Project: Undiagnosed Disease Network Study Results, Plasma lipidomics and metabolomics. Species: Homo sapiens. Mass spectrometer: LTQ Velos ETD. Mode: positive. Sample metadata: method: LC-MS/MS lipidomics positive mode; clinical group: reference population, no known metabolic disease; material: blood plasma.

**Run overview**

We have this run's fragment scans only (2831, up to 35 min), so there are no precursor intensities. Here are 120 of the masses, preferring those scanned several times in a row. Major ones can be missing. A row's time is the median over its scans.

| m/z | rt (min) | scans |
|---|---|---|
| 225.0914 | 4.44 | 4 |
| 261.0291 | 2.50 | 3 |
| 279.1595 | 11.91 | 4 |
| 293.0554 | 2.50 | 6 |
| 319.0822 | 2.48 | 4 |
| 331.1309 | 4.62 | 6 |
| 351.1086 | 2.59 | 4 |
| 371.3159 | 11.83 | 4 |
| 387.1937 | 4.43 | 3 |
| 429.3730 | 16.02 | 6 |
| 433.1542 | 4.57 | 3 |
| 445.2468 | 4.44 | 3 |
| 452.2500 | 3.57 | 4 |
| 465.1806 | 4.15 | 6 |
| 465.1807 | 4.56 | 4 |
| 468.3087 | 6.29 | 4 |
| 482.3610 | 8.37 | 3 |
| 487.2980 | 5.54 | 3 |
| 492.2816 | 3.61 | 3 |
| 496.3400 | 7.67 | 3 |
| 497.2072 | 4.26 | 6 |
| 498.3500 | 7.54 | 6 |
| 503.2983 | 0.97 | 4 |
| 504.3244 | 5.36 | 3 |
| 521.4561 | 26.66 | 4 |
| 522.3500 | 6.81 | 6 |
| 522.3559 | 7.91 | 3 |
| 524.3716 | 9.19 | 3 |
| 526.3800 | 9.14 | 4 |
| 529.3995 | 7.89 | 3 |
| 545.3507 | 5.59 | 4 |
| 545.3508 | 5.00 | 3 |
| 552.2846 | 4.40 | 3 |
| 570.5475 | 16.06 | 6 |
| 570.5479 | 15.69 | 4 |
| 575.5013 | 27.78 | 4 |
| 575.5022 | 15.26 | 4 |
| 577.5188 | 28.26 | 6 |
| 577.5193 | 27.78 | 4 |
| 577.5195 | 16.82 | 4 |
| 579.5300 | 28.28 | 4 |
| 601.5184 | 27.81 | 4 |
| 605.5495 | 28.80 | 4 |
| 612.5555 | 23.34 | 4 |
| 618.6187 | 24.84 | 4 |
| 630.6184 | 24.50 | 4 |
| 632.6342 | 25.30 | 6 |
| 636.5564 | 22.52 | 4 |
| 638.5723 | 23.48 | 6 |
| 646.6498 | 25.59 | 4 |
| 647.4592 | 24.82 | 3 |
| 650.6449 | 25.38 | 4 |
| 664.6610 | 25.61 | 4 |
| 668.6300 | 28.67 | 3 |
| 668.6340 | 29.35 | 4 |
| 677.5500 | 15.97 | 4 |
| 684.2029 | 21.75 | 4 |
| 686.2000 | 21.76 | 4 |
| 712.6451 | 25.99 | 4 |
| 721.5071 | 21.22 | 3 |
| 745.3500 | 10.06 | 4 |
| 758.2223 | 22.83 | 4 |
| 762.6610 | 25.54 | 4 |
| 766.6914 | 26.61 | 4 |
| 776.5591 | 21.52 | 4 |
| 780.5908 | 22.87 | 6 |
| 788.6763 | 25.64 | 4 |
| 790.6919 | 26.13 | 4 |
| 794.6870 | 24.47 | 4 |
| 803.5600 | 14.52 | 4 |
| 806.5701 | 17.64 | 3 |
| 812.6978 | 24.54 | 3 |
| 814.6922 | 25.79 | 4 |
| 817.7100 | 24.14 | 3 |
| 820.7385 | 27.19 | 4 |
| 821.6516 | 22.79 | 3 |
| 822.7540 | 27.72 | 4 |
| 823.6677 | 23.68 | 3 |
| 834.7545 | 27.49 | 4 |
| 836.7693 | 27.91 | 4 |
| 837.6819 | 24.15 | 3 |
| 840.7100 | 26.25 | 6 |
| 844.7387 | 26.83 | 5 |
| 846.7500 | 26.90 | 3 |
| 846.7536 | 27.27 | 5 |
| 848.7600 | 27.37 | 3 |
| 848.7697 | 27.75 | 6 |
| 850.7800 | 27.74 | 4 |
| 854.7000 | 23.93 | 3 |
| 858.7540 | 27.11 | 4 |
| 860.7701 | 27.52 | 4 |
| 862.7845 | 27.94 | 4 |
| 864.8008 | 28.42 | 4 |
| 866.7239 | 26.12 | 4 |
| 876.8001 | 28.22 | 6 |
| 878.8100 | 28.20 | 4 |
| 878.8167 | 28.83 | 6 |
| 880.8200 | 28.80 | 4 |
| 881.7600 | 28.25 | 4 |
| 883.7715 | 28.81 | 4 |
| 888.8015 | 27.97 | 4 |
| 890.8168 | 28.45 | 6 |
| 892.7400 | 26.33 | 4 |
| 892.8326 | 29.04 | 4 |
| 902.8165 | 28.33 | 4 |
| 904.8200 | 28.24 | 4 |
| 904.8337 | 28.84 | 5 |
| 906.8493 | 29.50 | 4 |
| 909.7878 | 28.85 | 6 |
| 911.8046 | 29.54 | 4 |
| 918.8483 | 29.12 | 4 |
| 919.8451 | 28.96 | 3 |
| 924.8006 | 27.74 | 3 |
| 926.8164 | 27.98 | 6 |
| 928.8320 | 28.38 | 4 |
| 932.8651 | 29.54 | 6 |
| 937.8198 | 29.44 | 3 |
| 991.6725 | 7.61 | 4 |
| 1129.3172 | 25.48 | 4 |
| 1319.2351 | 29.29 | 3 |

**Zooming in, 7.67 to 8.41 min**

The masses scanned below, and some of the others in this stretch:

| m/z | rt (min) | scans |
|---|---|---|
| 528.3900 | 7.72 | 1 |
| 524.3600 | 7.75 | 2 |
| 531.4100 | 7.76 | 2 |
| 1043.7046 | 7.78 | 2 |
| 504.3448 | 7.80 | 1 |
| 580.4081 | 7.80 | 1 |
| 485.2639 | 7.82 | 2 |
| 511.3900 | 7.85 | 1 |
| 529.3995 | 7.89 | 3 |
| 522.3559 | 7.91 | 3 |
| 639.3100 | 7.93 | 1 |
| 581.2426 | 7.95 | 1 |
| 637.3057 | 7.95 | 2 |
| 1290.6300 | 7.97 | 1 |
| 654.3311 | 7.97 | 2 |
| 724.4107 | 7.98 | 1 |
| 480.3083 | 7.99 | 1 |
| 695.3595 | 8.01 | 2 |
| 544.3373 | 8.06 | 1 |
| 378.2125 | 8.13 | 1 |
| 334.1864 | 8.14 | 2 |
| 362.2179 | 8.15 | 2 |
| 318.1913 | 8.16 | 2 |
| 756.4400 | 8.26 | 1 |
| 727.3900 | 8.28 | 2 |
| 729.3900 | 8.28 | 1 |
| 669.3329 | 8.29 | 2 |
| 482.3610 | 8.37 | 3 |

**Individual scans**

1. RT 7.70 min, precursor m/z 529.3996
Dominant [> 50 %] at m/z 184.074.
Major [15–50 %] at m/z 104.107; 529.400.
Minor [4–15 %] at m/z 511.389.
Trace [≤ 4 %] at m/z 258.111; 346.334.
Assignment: Ranked ion formulas (unconfirmed): C32H53N2O4+, score 0.82; C25H58N2O7P+, score 0.16. The first would be C32H52N2O4 as [M+H]+. Under C32H53N2O4+: fragment formulas: 511.389 C32H51N2O3+, 104.107 C5H14NO+. Mass differences fit H2O to 511.389.

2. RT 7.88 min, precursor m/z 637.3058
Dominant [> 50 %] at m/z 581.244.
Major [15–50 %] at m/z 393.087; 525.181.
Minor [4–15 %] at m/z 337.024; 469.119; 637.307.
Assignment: Tentative composition C33H51O8P2+. Another ion of the same compound would help confirm this.
Peak assignments: m/z 337.024 C11H15O8P2+; m/z 393.087 C15H23O8P2+; m/z 469.119 C21H27O8P2+ (C12H24 lost); m/z 525.181 C25H35O8P2+ (C8H16 lost); m/z 581.244 C29H43O8P2+ (C4H8 lost); m/z 637.307 C33H51O8P2+ (precursor)

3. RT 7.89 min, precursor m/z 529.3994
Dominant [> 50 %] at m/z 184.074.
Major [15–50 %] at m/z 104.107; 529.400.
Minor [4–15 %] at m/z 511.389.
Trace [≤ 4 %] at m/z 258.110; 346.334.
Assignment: Ranked ion formulas (unconfirmed): C32H53N2O4+, score 0.78; C25H58N2O7P+, score 0.20. The first would be C32H52N2O4 as [M+H]+. Under C32H53N2O4+: fragment formulas: 511.389 C32H51N2O3+, 104.107 C5H14NO+. Mass differences fit H2O to 511.389.

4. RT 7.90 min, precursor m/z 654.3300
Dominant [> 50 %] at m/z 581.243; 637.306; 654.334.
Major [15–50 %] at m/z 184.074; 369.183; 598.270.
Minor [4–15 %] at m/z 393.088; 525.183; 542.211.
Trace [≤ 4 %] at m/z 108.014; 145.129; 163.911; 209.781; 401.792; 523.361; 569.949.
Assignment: Tentative composition C33H54NO8P2+. This scan alone may not settle the call.
Peak assignments: m/z 184.074 C5H15NO4P+; m/z 369.183 C19H30O5P+; m/z 393.088 C15H23O8P2+; m/z 525.183 C25H35O8P2+ (C8H19N lost); m/z 581.243 C29H43O8P2+ (C4H11N lost); m/z 598.270 C29H46NO8P2+ (C4H8 lost); m/z 637.306 C33H51O8P2+ (NH3 lost); m/z 654.334 C33H54NO8P2+ (precursor)

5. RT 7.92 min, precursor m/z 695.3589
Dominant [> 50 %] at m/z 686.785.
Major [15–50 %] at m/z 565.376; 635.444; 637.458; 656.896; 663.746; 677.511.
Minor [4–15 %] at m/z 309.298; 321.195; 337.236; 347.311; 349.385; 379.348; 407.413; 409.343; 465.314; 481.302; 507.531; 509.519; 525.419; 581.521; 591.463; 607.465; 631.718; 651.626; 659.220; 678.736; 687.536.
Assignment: Tentative composition C35H57N2O8P2+. Another ion of the same compound would help confirm this. Some main peaks are unassigned, so the spectrum may be mixed.

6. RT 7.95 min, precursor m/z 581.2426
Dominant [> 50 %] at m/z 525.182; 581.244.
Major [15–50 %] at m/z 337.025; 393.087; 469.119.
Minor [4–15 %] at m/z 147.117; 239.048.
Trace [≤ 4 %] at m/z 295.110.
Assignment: Ranked ion formulas (unconfirmed): C29H43O8P2+, score 0.19. Mass differences fit C4H8 to 525.182. Fragments with one fitting formula: 147.117 C11H15+.

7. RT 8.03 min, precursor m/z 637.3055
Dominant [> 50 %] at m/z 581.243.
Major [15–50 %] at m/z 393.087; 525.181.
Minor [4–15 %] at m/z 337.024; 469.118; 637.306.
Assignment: Tentative composition C33H51O8P2+. Another ion of the same compound would help confirm this.
Peak assignments: m/z 337.024 C11H15O8P2+; m/z 393.087 C15H23O8P2+; m/z 469.118 C21H27O8P2+ (C12H24 lost); m/z 525.181 C25H35O8P2+ (C8H16 lost); m/z 581.243 C29H43O8P2+ (C4H8 lost); m/z 637.306 C33H51O8P2+ (precursor)

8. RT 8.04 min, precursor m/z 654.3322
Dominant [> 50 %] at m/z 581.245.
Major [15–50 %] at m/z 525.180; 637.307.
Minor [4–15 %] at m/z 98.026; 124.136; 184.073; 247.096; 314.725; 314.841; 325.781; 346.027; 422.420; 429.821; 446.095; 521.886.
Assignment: Tentative composition C33H54NO8P2+.
Chance of each structure for C33H50O8P2 [M+NH4]+: CC(C)(C)c1ccc(OP2(=O)OCC3(CO2)COP(=O)(Oc2ccc(C(C)(C)C)cc2C(C)(C)C)OC3)c(C(C)(C)C)c1 (0.33); other (0.67)
Peak assignments: m/z 184.073 C5H15NO4P+; m/z 247.096 C14H15O4+; m/z 525.180 C25H35O8P2+ (C8H19N lost); m/z 581.245 C29H43O8P2+ (C4H11N lost); m/z 637.307 C33H51O8P2+ (NH3 lost)

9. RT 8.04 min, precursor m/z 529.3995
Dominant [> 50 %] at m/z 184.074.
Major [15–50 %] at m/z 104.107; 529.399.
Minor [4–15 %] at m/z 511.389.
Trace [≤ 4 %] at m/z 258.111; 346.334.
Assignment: Ranked ion formulas (unconfirmed): C25H58N2O7P+, score 0.21. Mass differences fit H2O to 511.389. Fragments with one fitting formula: 104.107 C5H14NO+. Often a marker: 104.107 (choline); isomers are possible.

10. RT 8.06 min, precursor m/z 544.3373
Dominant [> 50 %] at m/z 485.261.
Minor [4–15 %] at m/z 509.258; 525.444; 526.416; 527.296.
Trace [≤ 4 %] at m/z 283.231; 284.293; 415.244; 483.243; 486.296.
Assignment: Composition C26H52NNaO7P+; not identified further. This scan alone may not settle the call.

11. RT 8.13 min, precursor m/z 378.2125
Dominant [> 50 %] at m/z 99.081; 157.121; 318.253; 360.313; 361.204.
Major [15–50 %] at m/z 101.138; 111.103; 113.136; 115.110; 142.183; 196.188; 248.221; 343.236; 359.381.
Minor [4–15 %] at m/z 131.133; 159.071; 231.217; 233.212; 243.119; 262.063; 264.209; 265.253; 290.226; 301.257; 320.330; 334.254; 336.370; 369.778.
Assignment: Fragments with one fitting formula: 99.081 C6H11O+.

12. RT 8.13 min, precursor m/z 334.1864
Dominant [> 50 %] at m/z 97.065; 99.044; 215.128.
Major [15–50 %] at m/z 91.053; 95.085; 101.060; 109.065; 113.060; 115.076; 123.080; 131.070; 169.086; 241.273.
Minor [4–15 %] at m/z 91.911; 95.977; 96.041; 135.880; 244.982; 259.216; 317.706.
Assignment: Ion C15H28NO7+, likely [M+NH4]+ of C15H24O7; structure open. This scan alone may not settle the call.
Peak assignments: m/z 91.053 C7H7+; m/z 95.085 C7H11+; m/z 97.065 C6H9O+; m/z 99.044 C5H7O2+; m/z 101.060 C5H9O2+; m/z 109.065 C7H9O+; m/z 113.060 C6H9O2+; m/z 115.076 C6H11O2+; m/z 123.080 C8H11O+; m/z 131.070 C6H11O3+; m/z 169.086 C9H13O3+ (C6H15NO4 lost); m/z 215.128 C11H19O4+ (C4H9NO3 lost)

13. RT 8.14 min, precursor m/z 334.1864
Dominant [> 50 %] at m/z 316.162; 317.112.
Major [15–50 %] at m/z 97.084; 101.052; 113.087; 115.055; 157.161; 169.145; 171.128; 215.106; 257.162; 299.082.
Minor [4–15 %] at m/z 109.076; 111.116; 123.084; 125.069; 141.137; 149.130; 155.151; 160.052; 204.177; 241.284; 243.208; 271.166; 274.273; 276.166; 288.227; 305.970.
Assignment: Tentative composition C15H28NO7+. This scan alone may not settle the call. Some main peaks are unassigned, so the spectrum may be mixed.

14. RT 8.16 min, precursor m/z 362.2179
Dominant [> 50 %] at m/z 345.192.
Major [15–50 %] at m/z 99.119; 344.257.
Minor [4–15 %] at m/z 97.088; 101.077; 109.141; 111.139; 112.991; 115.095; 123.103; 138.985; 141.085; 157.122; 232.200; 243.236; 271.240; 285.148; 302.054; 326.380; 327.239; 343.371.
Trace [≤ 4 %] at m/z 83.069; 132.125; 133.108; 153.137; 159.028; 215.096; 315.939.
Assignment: Ion C17H32NO7+, likely [M+NH4]+ of C17H28O7; structure open. This scan alone may not settle the call.
Peak assignments: m/z 157.122 C9H17O2+; m/z 345.192 C17H29O7+ (NH3 lost)

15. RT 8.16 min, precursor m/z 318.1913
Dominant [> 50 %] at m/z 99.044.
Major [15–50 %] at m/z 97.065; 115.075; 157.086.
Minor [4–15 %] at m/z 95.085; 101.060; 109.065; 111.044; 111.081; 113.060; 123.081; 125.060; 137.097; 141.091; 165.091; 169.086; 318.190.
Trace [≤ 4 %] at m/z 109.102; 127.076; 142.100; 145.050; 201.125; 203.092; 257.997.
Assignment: Ion C15H28NO6+, likely [M+NH4]+ of C15H24O6; structure open.
Chance of each structure for C15H24O6 [M+NH4]+: CC=COC1C(C2COC(C)(C)O2)OC2OC(C)(C)OC21 (0.11); other (0.89)
Peak assignments: m/z 95.085 C7H11+; m/z 97.065 C6H9O+; m/z 99.044 C5H7O2+; m/z 101.060 C5H9O2+; m/z 109.065 C7H9O+; m/z 111.044 C6H7O2+; m/z 111.081 C7H11O+; m/z 113.060 C6H9O2+; m/z 115.075 C6H11O2+; m/z 123.081 C8H11O+ (C7H17NO5 lost); m/z 125.060 C7H9O2+ (C8H19NO4 lost); m/z 137.097 C9H13O+ (C6H15NO5 lost); m/z 141.091 C8H13O2+ (C7H15NO4 lost); m/z 157.086 C8H13O3+ (C7H15NO3 lost); m/z 165.091 C10H13O2+; m/z 169.086 C9H13O3+ (C6H15NO3 lost); m/z 318.190 C15H28NO6+ (precursor)

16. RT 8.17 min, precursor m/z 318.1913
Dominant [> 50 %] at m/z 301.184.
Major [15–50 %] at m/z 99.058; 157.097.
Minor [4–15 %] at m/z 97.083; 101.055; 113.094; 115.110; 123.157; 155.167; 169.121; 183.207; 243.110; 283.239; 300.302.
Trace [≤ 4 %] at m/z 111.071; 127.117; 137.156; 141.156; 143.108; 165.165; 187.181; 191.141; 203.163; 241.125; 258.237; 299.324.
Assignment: Composition C15H28NO6+; not identified further. This scan alone may not settle the call. Some main peaks are unassigned, so the spectrum may be mixed.

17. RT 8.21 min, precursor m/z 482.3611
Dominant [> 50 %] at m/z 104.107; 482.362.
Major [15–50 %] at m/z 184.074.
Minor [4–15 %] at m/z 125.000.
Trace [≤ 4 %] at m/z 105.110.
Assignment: Likely the lipid LPC O-16:0 (C24H52NO6P, [M+H]+).
Peak assignments: m/z 104.107 C5H14NO+; m/z 125.000 C2H6O4P+; m/z 184.074 C5H15NO4P+; m/z 482.362 C24H53NO6P+ (precursor)

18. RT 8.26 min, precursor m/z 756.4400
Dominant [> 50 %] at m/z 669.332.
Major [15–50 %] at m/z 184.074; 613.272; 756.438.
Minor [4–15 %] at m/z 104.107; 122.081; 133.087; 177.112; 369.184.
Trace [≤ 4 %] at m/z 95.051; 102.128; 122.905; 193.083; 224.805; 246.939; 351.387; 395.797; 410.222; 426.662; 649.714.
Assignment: Fragments with one fitting formula: 133.087 C6H13O3+, 122.081 C4H12NO3+, 104.107 C5H14NO+.

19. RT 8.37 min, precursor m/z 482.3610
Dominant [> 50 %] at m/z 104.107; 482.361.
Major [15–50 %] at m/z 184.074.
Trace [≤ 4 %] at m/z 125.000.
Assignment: Likely the lipid LPC O-16:0 (C24H52NO6P, [M+H]+).
Peak assignments: m/z 104.107 C5H14NO+; m/z 184.074 C5H15NO4P+; m/z 482.361 C24H53NO6P+ (precursor)

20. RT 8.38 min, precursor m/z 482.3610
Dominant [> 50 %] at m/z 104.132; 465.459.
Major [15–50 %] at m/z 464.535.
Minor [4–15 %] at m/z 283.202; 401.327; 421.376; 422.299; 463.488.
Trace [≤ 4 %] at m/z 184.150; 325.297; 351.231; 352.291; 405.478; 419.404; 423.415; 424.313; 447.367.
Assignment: Composition C24H53NO6P+; not identified further. This scan alone may not settle the call. Some main peaks are unassigned, so the spectrum may be mixed.

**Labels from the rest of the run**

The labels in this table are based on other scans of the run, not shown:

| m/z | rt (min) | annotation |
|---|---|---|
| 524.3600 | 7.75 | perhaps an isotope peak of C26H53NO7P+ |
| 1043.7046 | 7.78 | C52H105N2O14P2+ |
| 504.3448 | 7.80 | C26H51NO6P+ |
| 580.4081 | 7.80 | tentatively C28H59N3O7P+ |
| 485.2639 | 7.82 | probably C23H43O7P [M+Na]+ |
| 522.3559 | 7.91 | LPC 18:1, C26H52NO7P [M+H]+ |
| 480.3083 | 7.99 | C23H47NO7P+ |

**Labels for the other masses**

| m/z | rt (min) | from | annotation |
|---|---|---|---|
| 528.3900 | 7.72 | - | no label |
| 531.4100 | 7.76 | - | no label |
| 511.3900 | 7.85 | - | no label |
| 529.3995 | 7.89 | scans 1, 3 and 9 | no label |
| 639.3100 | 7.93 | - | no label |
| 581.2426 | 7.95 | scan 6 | no label |
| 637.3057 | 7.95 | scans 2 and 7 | tentatively C33H51O8P2+ |
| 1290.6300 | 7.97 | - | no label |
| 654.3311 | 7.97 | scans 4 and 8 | tentatively C33H54NO8P2+ |
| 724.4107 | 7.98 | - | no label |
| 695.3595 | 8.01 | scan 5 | tentatively C35H57N2O8P2+ (the spectrum may be mixed) |
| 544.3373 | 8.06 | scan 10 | probably C26H52NNaO7P+ |
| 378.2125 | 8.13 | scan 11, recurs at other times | no label (perhaps background, or a peak's tail) |
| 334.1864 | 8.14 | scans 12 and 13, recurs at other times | probably C15H24O7 [M+NH4]+ (perhaps background, or a peak's tail) |
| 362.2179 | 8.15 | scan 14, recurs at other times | probably C17H28O7 [M+NH4]+ (perhaps background, or a peak's tail) |
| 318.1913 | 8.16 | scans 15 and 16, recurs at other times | probably C15H24O6 [M+NH4]+ (perhaps background, or a peak's tail) |
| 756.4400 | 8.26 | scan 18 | no label |
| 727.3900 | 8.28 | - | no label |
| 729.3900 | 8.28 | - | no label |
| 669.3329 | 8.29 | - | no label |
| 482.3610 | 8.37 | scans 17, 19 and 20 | likely LPC O-16:0, C24H52NO6P [M+H]+ |